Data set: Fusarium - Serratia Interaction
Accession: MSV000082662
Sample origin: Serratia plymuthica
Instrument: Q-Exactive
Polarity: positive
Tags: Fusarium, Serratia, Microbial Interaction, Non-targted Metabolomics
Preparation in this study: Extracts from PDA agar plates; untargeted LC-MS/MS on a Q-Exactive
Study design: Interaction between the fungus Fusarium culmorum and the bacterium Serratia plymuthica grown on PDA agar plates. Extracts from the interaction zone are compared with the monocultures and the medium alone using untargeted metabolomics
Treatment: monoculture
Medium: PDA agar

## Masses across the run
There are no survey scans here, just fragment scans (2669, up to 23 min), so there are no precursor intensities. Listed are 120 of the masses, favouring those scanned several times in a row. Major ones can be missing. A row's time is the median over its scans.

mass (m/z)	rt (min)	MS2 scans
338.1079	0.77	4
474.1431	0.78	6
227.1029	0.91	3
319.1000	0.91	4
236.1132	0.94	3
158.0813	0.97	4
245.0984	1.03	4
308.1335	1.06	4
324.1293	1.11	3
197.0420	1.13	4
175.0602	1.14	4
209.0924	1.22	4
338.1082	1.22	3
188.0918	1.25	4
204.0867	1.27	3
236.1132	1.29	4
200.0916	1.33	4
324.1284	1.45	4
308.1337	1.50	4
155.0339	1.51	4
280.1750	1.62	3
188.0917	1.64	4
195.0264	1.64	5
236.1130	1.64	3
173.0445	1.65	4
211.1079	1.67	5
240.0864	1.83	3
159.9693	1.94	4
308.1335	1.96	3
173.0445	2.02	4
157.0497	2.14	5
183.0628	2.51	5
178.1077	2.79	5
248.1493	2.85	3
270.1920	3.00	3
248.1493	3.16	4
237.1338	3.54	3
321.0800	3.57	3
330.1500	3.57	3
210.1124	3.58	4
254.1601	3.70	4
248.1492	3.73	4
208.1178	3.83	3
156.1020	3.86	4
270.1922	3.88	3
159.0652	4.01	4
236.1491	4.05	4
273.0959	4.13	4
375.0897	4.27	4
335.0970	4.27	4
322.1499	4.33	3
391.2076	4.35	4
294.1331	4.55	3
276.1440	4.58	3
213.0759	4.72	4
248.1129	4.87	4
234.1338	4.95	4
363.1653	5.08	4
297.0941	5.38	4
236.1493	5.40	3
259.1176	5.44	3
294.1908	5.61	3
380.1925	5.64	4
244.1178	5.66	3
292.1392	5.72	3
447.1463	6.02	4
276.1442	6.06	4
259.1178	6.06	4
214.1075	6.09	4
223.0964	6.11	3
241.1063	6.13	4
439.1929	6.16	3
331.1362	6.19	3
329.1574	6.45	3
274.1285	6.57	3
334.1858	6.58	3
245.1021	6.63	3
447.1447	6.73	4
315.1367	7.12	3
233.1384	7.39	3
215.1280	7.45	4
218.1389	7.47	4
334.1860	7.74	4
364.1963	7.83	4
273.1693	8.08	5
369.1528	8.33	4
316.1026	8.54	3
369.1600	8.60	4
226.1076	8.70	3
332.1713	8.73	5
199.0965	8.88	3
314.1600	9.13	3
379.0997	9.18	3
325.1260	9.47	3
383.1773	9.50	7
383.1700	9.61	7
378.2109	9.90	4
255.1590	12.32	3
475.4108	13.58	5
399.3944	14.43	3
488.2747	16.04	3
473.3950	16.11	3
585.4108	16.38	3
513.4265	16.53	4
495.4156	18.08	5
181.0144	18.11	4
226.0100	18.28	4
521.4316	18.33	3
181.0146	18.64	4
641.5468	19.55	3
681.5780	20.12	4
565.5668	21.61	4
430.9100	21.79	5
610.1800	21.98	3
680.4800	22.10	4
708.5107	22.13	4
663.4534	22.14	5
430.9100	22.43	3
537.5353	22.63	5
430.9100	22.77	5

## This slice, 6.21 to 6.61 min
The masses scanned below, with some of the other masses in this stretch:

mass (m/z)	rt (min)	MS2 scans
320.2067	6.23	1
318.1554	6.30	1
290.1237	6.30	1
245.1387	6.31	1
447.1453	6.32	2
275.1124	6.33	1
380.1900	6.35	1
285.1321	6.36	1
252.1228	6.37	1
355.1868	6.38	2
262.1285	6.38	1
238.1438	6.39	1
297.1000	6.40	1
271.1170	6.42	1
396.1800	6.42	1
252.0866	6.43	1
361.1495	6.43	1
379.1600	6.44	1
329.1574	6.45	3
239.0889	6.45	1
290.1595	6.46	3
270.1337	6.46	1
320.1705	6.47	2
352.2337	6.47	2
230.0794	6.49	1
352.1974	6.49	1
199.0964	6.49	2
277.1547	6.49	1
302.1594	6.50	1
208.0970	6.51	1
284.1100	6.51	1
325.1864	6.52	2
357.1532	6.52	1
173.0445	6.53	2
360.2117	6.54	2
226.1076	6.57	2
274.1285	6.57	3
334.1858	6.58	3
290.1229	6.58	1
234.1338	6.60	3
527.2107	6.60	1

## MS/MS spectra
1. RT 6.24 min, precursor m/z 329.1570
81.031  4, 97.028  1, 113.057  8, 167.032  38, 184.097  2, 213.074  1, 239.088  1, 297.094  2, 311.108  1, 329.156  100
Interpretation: Tentative composition C14H26NaO7+.
Fragment ions:
329.156 C14H26NaO7+ precursor
167.032 C6H8NaO4+
113.057 C4H10NaO2+
81.031 C3H6NaO+

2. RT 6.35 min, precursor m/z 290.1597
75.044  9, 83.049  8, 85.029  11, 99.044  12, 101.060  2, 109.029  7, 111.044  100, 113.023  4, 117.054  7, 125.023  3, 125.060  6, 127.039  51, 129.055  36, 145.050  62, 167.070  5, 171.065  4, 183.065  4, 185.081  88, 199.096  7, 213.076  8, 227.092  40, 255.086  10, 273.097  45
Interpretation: Likely formula C13H20O6 ([M+NH4]+, ion C13H24NO6+).
Fragment ions:
227.092 C11H15O5+
213.076 C10H13O5+
199.096 C10H15O4+ (loss of C3H9NO2)
185.081 C9H13O4+
145.050 C6H9O4+
129.055 C6H9O3+
127.039 C6H7O3+
125.060 C7H9O2+
117.054 C5H9O3+
111.044 C6H7O2+
109.029 C6H5O2+
99.044 C5H7O2+
85.029 C4H5O2+
83.049 C5H7O+
75.044 C3H7O2+

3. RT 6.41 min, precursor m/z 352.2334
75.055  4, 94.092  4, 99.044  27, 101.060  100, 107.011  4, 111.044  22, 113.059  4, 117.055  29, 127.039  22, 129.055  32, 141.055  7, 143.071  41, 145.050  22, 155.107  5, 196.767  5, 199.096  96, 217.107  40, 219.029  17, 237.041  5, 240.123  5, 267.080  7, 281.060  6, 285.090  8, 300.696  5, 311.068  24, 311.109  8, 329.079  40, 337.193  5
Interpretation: Low-mass fragments fit 143.071 C7H11O3+, 141.055 C7H9O3+, 129.055 C6H9O3+, 127.039 C6H7O3+, 117.055 C5H9O3+, 111.044 C6H7O2+, 101.060 C5H9O2+, 99.044 C5H7O2+. Tentative formulas, best first: C16H34NO7+, score 0.20. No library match.

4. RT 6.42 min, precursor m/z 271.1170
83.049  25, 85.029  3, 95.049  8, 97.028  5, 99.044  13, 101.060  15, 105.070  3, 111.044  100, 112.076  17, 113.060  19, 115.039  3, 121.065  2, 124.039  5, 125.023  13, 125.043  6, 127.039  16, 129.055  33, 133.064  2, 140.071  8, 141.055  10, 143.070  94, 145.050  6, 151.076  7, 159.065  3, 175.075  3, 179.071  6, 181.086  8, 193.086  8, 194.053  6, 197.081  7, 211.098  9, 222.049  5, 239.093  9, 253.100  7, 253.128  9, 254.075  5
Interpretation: Low-mass fragments fit 151.076 C9H11O2+, 143.070 C7H11O3+, 141.055 C7H9O3+, 140.071 C7H10NO2+, 127.039 C6H7O3+, 113.060 C6H9O2+, 112.076 C6H10NO+, 111.044 C6H7O2+, 101.060 C5H9O2+, 99.044 C5H7O2+, 95.049 C6H7O+, 83.049 C5H7O+. Formula: undetermined. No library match.

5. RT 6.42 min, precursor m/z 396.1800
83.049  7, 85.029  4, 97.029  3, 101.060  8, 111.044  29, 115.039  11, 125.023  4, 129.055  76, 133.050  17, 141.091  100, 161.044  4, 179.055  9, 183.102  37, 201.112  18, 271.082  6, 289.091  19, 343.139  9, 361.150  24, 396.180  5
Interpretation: Low-mass fragments fit 141.091 C8H13O2+, 129.055 C6H9O3+, 115.039 C5H7O3+, 111.044 C6H7O2+, 101.060 C5H9O2+, 83.049 C5H7O+. Tentative formulas, best first: C16H31NO8P+, score 0.08. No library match.

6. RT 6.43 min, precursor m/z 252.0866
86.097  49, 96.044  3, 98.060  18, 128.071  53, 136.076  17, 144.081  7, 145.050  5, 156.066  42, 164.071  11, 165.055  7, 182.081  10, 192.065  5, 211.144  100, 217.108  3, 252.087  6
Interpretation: Tentative composition C12H14NO5+. Class: Carboxylic acids and derivatives.
Fragment ions:
252.087 C12H14NO5+ precursor
192.065 C10H10NO3+ (loss of C2H4O2)
182.081 C9H12NO3+ (loss of C3H2O2)
165.055 C9H9O3+ (loss of C3H5NO2)
164.071 C9H10NO2+ (loss of C3H4O3)
156.066 C7H10NO3+ (loss of C5H4O2)
145.050 C6H9O4+
144.081 C10H10N+
136.076 C8H10NO+
128.071 C6H10NO2+
98.060 C5H8NO+

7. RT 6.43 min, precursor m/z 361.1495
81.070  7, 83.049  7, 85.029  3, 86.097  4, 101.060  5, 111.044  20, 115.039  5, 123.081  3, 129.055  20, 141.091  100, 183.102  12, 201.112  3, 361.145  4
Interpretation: The ion is best explained as C16H25O9+.
Fragment ions:
361.145 C16H25O9+ precursor
183.102 C10H15O3+
141.091 C8H13O2+
129.055 C6H9O3+
115.039 C5H7O3+
111.044 C6H7O2+
101.060 C5H9O2+
83.049 C5H7O+
81.070 C6H9+

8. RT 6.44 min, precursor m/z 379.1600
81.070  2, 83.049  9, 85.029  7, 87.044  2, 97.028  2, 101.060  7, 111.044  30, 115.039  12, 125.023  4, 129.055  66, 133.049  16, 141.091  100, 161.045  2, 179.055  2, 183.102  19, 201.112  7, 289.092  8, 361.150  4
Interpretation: Tentative composition C16H27O10+.
Fragment ions:
289.092 C12H17O8+ (loss of C4H10O2)
201.112 C10H17O4+
183.102 C10H15O3+
141.091 C8H13O2+
133.049 C5H9O4+
129.055 C6H9O3+
125.023 C6H5O3+
115.039 C5H7O3+
111.044 C6H7O2+
101.060 C5H9O2+
85.029 C4H5O2+
83.049 C5H7O+

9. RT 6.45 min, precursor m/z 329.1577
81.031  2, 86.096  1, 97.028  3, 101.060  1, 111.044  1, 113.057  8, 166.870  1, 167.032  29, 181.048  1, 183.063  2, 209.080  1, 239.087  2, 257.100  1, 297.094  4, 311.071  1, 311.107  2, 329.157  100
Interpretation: Tentative composition C14H26NaO7+.
Fragment ions:
329.157 C14H26NaO7+ precursor
183.063 C7H12NaO4+
167.032 C6H8NaO4+
113.057 C4H10NaO2+
111.044 C6H7O2+
97.028 C5H5O2+
81.031 C3H6NaO+

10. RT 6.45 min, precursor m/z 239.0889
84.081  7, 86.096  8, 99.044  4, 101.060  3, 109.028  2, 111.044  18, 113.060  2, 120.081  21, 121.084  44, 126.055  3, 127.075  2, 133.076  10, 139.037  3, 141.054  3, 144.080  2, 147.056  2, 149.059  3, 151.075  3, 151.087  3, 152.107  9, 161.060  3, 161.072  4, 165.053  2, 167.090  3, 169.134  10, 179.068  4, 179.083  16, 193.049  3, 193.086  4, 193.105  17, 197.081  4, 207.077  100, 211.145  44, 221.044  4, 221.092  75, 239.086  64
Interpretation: Low-mass fragments fit 133.076 C8H9N2+, 120.081 C8H10N+, 111.044 C6H7O2+, 86.096 C5H12N+, 84.081 C5H10N+. Formula: undetermined. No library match.

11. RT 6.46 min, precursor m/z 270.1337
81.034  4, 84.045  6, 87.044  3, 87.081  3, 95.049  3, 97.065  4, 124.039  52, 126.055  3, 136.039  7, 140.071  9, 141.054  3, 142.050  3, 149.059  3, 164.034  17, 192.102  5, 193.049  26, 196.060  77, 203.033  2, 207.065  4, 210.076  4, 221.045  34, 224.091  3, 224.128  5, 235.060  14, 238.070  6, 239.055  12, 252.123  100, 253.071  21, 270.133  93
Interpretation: Likely formula C13H19NO5 ([M+H]+, ion C13H20NO5+).
Candidates for C13H19NO5 [M+H]+, with the chance of each:
COC(O)(CC(C)C)C1Oc2cc(C)[nH]c(=O)c2O1, p=0.12
other, p=0.88
Fragment ions:
270.133 C13H20NO5+ precursor
252.123 C13H18NO4+ (loss of H2O)
224.128 C12H18NO3+ (loss of CH2O2)
207.065 C11H11O4+
196.060 C9H10NO4+ (loss of C4H10O)
193.049 C10H9O4+
192.102 C11H14NO2+ (loss of C2H6O3)
140.071 C7H10NO2+
136.039 C7H6NO2+
124.039 C6H6NO2+
97.065 C6H9O+
84.045 C4H6NO+

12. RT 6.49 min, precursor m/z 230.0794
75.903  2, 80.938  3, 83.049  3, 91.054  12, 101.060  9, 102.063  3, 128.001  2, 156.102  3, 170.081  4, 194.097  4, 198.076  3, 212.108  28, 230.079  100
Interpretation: Ion formula C11H13NNaO3+; adduct and structure open. This ion alone may not settle the call.

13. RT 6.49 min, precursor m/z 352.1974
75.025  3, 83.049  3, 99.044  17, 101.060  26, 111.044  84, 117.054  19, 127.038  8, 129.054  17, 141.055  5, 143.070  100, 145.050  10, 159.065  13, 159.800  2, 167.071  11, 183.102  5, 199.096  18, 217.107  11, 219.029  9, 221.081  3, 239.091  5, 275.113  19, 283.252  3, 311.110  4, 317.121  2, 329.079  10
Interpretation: Tentative composition C15H30NO8+.
Fragment ions:
275.113 C12H19O7+
239.091 C12H15O5+
217.107 C10H17O5+
183.102 C10H15O3+
167.071 C9H11O3+
159.065 C7H11O4+
145.050 C6H9O4+
143.070 C7H11O3+
141.055 C7H9O3+
129.054 C6H9O3+
127.038 C6H7O3+
117.054 C5H9O3+
111.044 C6H7O2+
101.060 C5H9O2+
99.044 C5H7O2+

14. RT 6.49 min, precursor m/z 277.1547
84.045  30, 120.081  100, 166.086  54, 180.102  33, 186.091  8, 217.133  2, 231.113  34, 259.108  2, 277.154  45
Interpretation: Tentative composition C15H21N2O3+. Class: Carboxylic acids and derivatives.
Fragment ions:
277.154 C15H21N2O3+ precursor
231.113 C13H15N2O2+ (loss of C2H6O)
186.091 C12H12NO+ (loss of C3H9NO2)
180.102 C10H14NO2+ (loss of C5H7NO)
166.086 C9H12NO2+
120.081 C8H10N+
84.045 C4H6NO+

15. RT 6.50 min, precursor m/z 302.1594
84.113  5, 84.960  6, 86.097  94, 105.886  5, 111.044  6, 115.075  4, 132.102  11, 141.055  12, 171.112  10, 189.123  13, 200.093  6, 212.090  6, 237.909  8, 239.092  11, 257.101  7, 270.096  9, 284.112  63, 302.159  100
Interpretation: Low-mass fragments fit 141.055 C7H9O3+, 132.102 C6H14NO2+, 86.097 C5H12N+. Formula: undetermined. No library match.

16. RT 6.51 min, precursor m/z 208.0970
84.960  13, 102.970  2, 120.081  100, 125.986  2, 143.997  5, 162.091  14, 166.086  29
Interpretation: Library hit: N-acetylphenylalanine; C11H13NO3; [M+H]+; C(Cc1ccccc1)(NC(C)=O)C(=O)O.
Fragment ions:
166.086 C9H12NO2+ (loss of C2H2O)
162.091 C10H12NO+ (loss of CH2O2)
120.081 C8H10N+ phenylalanine immonium

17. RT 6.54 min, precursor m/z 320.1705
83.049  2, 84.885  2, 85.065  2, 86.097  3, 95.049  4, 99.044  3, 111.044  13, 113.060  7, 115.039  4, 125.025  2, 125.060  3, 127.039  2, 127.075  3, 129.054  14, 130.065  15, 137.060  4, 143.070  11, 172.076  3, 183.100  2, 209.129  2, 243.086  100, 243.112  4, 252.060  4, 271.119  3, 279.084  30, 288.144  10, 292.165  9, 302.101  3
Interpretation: Ion formula C14H26NO7+; adduct and structure open.
Fragment ions:
288.144 C13H22NO6+ (loss of CH4O)
243.086 C11H15O6+
143.070 C7H11O3+
137.060 C8H9O2+
129.054 C6H9O3+
115.039 C5H7O3+
113.060 C6H9O2+
111.044 C6H7O2+

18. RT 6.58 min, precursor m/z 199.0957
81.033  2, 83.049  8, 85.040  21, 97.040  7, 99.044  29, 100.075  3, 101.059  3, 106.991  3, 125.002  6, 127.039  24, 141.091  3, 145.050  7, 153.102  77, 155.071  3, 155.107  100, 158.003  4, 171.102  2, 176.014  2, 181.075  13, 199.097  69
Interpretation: Ion formula C10H15O4+; adduct and structure open.
Fragment ions:
199.097 C10H15O4+ precursor
155.107 C9H15O2+ (loss of CO2)
145.050 C6H9O4+ (loss of C4H6)
127.039 C6H7O3+ (loss of C4H8O)
99.044 C5H7O2+
83.049 C5H7O+

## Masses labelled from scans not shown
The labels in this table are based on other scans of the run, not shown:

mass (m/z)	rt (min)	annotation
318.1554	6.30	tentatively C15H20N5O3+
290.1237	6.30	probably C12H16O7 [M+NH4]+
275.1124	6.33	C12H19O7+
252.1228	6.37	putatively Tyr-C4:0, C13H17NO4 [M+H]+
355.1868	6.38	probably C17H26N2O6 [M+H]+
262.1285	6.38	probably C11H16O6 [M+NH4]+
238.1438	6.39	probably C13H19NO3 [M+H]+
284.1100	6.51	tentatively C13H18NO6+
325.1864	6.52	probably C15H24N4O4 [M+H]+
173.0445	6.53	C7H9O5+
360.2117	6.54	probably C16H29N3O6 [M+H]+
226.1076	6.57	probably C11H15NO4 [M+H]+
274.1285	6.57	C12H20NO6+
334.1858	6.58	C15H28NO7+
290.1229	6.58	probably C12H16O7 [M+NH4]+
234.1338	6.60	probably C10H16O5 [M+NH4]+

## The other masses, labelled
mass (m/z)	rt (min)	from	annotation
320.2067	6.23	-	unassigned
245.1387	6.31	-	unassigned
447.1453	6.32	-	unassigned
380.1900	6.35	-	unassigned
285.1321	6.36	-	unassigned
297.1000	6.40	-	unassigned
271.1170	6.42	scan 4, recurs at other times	unassigned (perhaps background, or a peak's tail)
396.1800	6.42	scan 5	unassigned
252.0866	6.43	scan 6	tentatively C12H14NO5+
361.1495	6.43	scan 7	C16H25O9+
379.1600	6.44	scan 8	tentatively C16H27O10+
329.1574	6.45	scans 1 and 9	tentatively C14H26NaO7+
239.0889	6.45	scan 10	unassigned
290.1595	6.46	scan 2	probably C13H20O6 [M+NH4]+
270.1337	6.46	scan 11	probably C13H19NO5 [M+H]+
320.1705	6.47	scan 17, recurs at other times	C14H26NO7+ (perhaps background, or a peak's tail)
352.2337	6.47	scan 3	unassigned
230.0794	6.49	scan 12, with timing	probably [M+Na]+ of the molecule that gives 208.0970 (putatively N-acetylphenylalanine)
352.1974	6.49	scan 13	tentatively C15H30NO8+
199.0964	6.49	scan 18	C10H15O4+
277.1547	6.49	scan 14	tentatively C15H21N2O3+
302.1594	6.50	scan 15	unassigned
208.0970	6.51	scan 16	putatively N-acetylphenylalanine, C11H13NO3 [M+H]+
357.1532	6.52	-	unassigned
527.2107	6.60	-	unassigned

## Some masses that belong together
- At 6.51 min, 2 masses probably come from one molecule, putatively N-acetylphenylalanine (C11H13NO3): 208.0970 [M+H]+ and 230.0794 [M+Na]+.